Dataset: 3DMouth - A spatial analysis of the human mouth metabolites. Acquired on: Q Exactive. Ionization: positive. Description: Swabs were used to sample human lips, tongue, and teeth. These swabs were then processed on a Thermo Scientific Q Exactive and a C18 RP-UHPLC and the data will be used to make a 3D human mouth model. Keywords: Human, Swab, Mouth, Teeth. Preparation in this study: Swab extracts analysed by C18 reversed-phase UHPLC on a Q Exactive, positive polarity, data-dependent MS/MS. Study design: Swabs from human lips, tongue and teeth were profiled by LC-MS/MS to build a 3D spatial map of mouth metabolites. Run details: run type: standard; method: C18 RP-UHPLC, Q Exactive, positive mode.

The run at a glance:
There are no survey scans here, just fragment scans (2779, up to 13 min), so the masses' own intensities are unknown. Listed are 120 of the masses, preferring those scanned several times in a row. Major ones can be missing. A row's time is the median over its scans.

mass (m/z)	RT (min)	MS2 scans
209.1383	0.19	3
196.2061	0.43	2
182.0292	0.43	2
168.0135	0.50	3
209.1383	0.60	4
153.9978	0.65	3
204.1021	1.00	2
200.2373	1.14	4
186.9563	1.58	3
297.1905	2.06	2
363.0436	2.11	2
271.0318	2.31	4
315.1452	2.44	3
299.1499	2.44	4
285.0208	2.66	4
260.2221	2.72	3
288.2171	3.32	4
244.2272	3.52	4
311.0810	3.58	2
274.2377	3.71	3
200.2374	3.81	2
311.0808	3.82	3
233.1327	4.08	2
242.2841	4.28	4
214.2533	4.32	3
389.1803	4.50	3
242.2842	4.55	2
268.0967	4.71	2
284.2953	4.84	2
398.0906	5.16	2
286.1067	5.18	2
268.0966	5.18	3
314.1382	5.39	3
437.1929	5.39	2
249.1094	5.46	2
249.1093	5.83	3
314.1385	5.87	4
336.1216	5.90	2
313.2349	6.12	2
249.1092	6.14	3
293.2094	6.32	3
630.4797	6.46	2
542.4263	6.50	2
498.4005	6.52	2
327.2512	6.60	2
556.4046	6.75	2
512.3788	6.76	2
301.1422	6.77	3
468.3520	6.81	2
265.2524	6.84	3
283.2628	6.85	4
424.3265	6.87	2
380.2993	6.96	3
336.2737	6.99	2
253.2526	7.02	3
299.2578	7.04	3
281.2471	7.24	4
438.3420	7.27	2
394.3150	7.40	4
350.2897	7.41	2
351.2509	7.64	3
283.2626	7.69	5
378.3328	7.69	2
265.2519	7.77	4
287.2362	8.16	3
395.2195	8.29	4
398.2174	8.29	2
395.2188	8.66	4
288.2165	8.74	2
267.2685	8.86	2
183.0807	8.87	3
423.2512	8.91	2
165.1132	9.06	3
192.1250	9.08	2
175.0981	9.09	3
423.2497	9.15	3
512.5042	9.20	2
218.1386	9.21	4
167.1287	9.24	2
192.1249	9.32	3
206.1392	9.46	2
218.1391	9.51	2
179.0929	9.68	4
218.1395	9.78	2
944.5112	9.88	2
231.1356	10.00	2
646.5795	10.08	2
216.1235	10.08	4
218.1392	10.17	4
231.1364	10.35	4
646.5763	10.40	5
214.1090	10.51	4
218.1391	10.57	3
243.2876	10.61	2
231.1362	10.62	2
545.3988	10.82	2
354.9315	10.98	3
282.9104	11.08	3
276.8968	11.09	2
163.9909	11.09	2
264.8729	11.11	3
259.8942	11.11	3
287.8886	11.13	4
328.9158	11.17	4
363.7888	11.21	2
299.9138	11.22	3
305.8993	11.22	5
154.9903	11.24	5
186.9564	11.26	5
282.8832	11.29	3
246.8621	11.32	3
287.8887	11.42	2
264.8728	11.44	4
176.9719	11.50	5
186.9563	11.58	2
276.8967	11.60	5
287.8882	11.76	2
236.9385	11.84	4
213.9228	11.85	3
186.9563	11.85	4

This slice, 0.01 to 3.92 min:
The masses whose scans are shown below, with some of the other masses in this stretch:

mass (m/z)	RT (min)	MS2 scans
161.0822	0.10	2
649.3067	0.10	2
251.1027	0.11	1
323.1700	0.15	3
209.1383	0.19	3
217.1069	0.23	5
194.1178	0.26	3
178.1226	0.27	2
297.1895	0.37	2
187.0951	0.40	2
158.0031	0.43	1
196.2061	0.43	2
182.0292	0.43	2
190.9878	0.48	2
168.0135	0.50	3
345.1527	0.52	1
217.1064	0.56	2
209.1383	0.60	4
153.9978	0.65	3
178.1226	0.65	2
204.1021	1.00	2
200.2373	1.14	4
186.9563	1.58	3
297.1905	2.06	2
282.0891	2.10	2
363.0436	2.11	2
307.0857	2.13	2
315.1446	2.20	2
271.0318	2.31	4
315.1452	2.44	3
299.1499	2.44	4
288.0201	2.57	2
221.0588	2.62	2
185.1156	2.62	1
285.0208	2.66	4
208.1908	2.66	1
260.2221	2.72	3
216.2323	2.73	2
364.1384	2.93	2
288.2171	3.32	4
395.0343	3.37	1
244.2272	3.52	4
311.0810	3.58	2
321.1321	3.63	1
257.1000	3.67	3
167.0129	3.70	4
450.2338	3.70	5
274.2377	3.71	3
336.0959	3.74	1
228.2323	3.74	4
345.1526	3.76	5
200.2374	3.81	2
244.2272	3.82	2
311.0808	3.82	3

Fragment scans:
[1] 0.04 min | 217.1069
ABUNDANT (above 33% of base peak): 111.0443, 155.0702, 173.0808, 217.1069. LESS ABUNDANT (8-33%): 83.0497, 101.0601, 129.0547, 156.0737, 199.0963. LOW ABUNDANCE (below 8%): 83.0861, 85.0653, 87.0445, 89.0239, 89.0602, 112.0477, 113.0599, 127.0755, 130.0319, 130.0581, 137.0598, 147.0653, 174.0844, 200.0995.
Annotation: The ion is C10H17O5+. Possibly formed in the source.
Peak assignments:
- 83.0497 C5H7O+
- 89.0602 C4H9O2+
- 101.0601 C5H9O2+
- 111.0443 C6H7O2+
- 127.0755 C7H11O2+ (loss of C3H6O3)
- 129.0547 C6H9O3+ (loss of C4H8O2)
- 155.0702 C8H11O3+ (loss of C2H6O2)
- 173.0808 C8H13O4+ (loss of C2H4O)
- 199.0963 C10H15O4+ (loss of H2O)
- 217.1069 C10H17O5+ precursor

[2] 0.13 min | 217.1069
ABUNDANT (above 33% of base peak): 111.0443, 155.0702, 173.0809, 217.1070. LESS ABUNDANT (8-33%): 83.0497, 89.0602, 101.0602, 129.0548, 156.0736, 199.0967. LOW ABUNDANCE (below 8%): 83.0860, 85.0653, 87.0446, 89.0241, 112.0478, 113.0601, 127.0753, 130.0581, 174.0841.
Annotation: The ion is C10H17O5+.
Peak assignments:
- 83.0497 C5H7O+
- 87.0446 C4H7O2+
- 89.0602 C4H9O2+
- 101.0602 C5H9O2+
- 111.0443 C6H7O2+
- 127.0753 C7H11O2+ (loss of C3H6O3)
- 129.0548 C6H9O3+ (loss of C4H8O2)
- 155.0702 C8H11O3+ (loss of C2H6O2)
- 173.0809 C8H13O4+ (loss of C2H4O)
- 199.0967 C10H15O4+ (loss of H2O)
- 217.1070 C10H17O5+ precursor

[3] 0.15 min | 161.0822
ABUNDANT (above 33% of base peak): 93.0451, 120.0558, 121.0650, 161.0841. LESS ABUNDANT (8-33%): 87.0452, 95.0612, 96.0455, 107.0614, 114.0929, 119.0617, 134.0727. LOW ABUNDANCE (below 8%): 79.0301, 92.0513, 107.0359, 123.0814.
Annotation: The ion is C8H9N4+.
Peak assignments:
- 79.0301 C4H3N2+ (loss of C4H6N2)
- 92.0513 C6H6N+ (loss of C2H3N3)
- 93.0451 C5H5N2+ (loss of C3H4N2)
- 95.0612 C5H7N2+ (loss of C3H2N2)
- 107.0359 C4H3N4+ (loss of C4H6)
- 107.0614 C6H7N2+ (loss of C2H2N2)
- 119.0617 C7H7N2+ (loss of CH2N2)
- 120.0558 C6H6N3+ (loss of C2H3N)
- 134.0727 C7H8N3+ (loss of HCN)
- 161.0841 C8H9N4+ precursor

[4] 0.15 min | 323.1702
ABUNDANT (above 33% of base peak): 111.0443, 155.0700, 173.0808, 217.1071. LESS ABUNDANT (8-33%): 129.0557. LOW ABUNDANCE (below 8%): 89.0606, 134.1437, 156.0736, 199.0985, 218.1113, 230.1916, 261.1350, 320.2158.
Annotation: The ion is C14H27O8+. Class: Fatty Acyls.
Peak assignments:
- 89.0606 C4H9O2+
- 111.0443 C6H7O2+
- 129.0557 C6H9O3+
- 155.0700 C8H11O3+
- 173.0808 C8H13O4+
- 217.1071 C10H17O5+
- 261.1350 C12H21O6+ (loss of C2H6O2)

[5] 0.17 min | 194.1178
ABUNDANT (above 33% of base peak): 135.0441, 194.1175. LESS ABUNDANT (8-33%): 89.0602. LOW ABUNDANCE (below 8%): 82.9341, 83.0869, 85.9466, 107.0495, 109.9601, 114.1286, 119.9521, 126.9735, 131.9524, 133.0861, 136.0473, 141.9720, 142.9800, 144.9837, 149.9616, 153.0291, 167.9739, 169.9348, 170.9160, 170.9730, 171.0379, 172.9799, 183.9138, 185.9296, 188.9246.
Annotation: The ion is C11H16NO2+.
Peak assignments:
- 107.0495 C7H7O+ (loss of C4H9NO)
- 135.0441 C8H7O2+ (loss of C3H9N)
- 194.1175 C11H16NO2+ precursor

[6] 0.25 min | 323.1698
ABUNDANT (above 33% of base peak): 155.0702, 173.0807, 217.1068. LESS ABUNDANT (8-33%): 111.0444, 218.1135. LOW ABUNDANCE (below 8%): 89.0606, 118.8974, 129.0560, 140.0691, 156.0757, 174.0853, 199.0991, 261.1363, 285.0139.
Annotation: The ion is C14H27O8+.
Peak assignments:
- 89.0606 C4H9O2+
- 111.0444 C6H7O2+
- 155.0702 C8H11O3+
- 173.0807 C8H13O4+
- 217.1068 C10H17O5+
- 261.1363 C12H21O6+ (loss of C2H6O2)

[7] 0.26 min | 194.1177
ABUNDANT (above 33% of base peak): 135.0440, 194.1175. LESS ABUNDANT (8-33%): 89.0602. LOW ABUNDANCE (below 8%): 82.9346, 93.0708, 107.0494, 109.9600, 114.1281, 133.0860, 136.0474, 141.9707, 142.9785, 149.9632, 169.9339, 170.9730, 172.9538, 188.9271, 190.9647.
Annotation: The ion is C11H16NO2+.
Peak assignments:
- 107.0494 C7H7O+ (loss of C4H9NO)
- 135.0440 C8H7O2+ (loss of C3H9N)
- 194.1175 C11H16NO2+ precursor

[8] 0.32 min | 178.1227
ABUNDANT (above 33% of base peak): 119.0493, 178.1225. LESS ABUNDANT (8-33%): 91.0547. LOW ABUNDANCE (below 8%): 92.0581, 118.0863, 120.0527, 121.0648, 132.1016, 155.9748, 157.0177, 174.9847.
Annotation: The ion is C11H16NO+.
Peak assignments:
- 91.0547 C7H7+ (loss of C4H9NO)
- 119.0493 C8H7O+ (loss of C3H9N)
- 178.1225 C11H16NO+ precursor

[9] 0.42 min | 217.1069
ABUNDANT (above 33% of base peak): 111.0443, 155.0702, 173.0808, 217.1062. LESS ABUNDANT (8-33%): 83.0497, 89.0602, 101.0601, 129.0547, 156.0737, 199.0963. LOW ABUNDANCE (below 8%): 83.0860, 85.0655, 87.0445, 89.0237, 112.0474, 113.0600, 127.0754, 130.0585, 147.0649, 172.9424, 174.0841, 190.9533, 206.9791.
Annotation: The ion is C10H17O5+.
Peak assignments:
- 83.0497 C5H7O+
- 89.0602 C4H9O2+
- 101.0601 C5H9O2+
- 111.0443 C6H7O2+
- 127.0754 C7H11O2+ (loss of C3H6O3)
- 129.0547 C6H9O3+ (loss of C4H8O2)
- 155.0702 C8H11O3+ (loss of C2H6O2)
- 173.0808 C8H13O4+ (loss of C2H4O)
- 199.0963 C10H15O4+ (loss of H2O)
- 217.1062 C10H17O5+ precursor

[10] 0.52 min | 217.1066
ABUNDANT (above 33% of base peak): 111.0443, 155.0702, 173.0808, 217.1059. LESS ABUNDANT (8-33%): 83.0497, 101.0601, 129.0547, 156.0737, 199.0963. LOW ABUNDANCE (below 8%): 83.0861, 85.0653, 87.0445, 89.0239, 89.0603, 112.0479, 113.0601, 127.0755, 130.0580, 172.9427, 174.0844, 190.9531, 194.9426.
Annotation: The ion is C10H17O5+.
Peak assignments:
- 83.0497 C5H7O+
- 89.0603 C4H9O2+
- 101.0601 C5H9O2+
- 111.0443 C6H7O2+
- 127.0755 C7H11O2+ (loss of C3H6O3)
- 129.0547 C6H9O3+ (loss of C4H8O2)
- 155.0702 C8H11O3+ (loss of C2H6O2)
- 173.0808 C8H13O4+ (loss of C2H4O)
- 199.0963 C10H15O4+ (loss of H2O)
- 217.1059 C10H17O5+ precursor

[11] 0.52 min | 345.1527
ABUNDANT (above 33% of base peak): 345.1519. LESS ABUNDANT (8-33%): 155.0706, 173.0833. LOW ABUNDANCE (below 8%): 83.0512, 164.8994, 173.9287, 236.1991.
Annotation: The ion is C14H26NaO8+. Another ion of the same compound would help confirm this.
Peak assignments:
- 155.0706 C8H11O3+
- 173.0833 C8H13O4+
- 345.1519 C14H26NaO8+ precursor

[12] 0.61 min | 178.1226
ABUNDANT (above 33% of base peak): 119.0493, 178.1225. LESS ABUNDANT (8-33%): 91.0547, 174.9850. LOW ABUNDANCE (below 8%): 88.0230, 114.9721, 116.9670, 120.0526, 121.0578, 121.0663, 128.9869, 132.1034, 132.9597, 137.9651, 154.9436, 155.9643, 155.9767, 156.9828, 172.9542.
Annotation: The ion is C11H16NO+.
Peak assignments:
- 91.0547 C7H7+ (loss of C4H9NO)
- 119.0493 C8H7O+ (loss of C3H9N)
- 121.0663 C8H9O+ (loss of C3H7N)
- 178.1225 C11H16NO+ precursor

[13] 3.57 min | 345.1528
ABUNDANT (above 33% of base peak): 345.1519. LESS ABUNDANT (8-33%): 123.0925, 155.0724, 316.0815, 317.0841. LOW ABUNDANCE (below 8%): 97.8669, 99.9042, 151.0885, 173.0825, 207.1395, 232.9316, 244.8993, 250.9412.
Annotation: The ion is C14H26NaO8+. Another ion of the same compound would help confirm this.

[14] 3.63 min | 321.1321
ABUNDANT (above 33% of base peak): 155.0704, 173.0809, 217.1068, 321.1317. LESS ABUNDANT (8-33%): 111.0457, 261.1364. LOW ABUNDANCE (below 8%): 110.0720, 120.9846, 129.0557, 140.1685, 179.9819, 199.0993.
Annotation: Candidate ion formulas, none certain: C17H21O6+, score 0.78. The first would be C17H20O6 as [M+H]+. If C17H21O6+: peaks explained: 217.1068 C10H17O5+, 199.0993 C10H15O4+, 173.0809 C8H13O4+, 155.0704 C8H11O3+, 129.0557 C6H9O3+, 111.0457 C6H7O2+.

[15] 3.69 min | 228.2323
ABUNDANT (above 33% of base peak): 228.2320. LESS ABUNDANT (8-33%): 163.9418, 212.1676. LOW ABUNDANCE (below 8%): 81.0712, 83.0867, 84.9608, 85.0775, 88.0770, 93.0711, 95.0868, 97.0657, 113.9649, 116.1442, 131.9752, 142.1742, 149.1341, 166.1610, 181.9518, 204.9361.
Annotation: Best ion formula, uncertain: C14H30NO+. This scan alone may not settle the call.

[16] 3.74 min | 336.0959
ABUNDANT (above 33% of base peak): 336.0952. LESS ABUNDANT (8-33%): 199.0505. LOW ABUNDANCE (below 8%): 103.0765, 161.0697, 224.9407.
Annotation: Ion C16H15N3NaO4+, likely [M+Na]+ of C16H15N3O4; structure open. This scan alone may not settle the call.
Peak assignments:
- 161.0697 C7H10N2NaO+
- 336.0952 C16H15N3NaO4+ precursor

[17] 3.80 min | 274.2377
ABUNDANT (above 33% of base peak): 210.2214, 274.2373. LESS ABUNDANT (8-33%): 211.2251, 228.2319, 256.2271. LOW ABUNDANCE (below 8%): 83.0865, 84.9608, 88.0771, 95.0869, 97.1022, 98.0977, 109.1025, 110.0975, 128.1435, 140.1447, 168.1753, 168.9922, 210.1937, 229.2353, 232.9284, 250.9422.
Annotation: Ion C15H32NO3+, likely [M+H]+ of C15H31NO3; structure open. This scan alone may not settle the call.
Peak assignments:
- 128.1435 C8H18N+
- 210.2214 C14H28N+ (loss of CH2O2 + H2O)
- 228.2319 C14H30NO+ (loss of CH2O2)
- 256.2271 C15H30NO2+ (loss of H2O)
- 274.2373 C15H32NO3+ precursor

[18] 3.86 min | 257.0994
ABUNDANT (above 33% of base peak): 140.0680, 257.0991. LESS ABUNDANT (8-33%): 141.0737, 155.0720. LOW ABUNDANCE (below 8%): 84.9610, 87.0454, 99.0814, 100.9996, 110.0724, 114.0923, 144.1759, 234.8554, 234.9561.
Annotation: The ion is C10H18NaO6+. Another ion of the same compound would help confirm this.

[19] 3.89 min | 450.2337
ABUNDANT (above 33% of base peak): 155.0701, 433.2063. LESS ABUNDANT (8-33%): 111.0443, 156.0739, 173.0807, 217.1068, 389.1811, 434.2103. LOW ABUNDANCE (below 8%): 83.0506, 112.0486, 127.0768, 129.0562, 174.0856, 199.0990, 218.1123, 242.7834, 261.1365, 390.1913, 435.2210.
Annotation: [M+NH4]+ of C20H32O10, probably 1,4,7,14,17,20-hexaoxacyclohexacosane-8,13,21,26-tetrone, O=C1CCCCC(=O)OCCOCCOC(=O)CCCCC(=O)OCCOCCO1.
Peak assignments:
- 83.0506 C5H7O+
- 111.0443 C6H7O2+
- 127.0768 C7H11O2+
- 155.0701 C8H11O3+
- 173.0807 C8H13O4+
- 217.1068 C10H17O5+
- 389.1811 C18H29O9+ (loss of C2H7NO)
- 433.2063 C20H33O10+ (loss of NH3)
Candidates for C20H32O10 [M+NH4]+, with the chance of each:
- 1,4,7,14,17,20-hexaoxacyclohexacosane-8,13,21,26-tetrone, O=C1CCCCC(=O)OCCOCCOC(=O)CCCCC(=O)OCCOCCO1 0.74
- something else 0.26

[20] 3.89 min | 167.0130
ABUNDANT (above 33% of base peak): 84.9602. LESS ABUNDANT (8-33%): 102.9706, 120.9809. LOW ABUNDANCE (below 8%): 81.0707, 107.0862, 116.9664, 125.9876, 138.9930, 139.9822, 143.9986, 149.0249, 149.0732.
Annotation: Likely inorganic or metal-containing ion.

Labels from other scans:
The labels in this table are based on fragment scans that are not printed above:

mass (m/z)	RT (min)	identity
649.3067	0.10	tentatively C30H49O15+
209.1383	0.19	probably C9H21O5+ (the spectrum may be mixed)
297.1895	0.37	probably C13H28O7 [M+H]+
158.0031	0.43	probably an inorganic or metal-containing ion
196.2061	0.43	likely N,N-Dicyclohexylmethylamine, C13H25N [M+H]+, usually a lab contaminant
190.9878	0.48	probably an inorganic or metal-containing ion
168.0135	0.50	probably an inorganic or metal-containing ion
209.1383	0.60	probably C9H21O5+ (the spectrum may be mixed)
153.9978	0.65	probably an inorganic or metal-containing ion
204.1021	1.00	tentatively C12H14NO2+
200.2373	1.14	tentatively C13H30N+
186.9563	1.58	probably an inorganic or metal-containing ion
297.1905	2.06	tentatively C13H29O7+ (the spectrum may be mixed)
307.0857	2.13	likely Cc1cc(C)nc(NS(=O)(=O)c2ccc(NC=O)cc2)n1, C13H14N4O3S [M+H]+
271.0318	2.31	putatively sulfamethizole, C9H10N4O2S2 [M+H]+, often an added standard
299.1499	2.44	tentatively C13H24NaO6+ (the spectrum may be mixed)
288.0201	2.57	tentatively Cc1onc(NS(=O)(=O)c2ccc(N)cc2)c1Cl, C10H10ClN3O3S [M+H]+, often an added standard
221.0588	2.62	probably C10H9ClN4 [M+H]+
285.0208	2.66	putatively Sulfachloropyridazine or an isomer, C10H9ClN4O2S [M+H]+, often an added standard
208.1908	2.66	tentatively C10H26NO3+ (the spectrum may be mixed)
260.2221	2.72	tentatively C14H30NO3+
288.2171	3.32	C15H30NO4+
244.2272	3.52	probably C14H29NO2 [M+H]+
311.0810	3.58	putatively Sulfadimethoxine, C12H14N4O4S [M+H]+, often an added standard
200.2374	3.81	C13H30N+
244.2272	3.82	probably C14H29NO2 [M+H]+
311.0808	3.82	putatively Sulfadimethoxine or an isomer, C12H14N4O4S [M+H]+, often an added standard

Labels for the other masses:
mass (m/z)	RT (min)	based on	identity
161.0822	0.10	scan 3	C8H9N4+
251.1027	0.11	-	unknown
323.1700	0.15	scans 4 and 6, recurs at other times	C14H27O8+ (perhaps background, or a peak's tail)
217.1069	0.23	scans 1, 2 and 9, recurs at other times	C10H17O5+ (perhaps background, or a peak's tail)
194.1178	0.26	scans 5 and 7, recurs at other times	C11H16NO2+ (perhaps background, or a peak's tail)
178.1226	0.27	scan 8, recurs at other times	C11H16NO+ (perhaps background, or a peak's tail)
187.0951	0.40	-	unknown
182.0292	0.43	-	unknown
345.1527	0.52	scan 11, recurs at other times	probably C14H26NaO8+ (perhaps background, or a peak's tail)
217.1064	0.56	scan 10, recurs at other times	C10H17O5+ (perhaps background, or a peak's tail)
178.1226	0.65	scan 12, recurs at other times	C11H16NO+ (perhaps background, or a peak's tail)
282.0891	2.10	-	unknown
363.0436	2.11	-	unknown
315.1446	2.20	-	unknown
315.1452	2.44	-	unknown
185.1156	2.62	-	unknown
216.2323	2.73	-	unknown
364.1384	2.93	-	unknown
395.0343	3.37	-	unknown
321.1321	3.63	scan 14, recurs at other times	unknown (perhaps background, or a peak's tail)
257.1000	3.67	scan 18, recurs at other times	probably C10H18NaO6+ (perhaps background, or a peak's tail)
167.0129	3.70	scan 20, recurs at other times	probably an inorganic or metal-containing ion (perhaps background, or a peak's tail)
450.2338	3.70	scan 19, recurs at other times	likely 1,4,7,14,17,20-hexaoxacyclohexacosane-8,13,21,26-tetrone, C20H32O10 [M+NH4]+, usually a lab contaminant (perhaps background, or a peak's tail)
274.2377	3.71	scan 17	probably C15H31NO3 [M+H]+
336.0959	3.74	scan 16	probably C16H15N3O4 [M+Na]+
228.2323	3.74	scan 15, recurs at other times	tentatively C14H30NO+ (perhaps background, or a peak's tail)
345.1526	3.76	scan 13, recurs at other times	probably C14H26NaO8+ (perhaps background, or a peak's tail)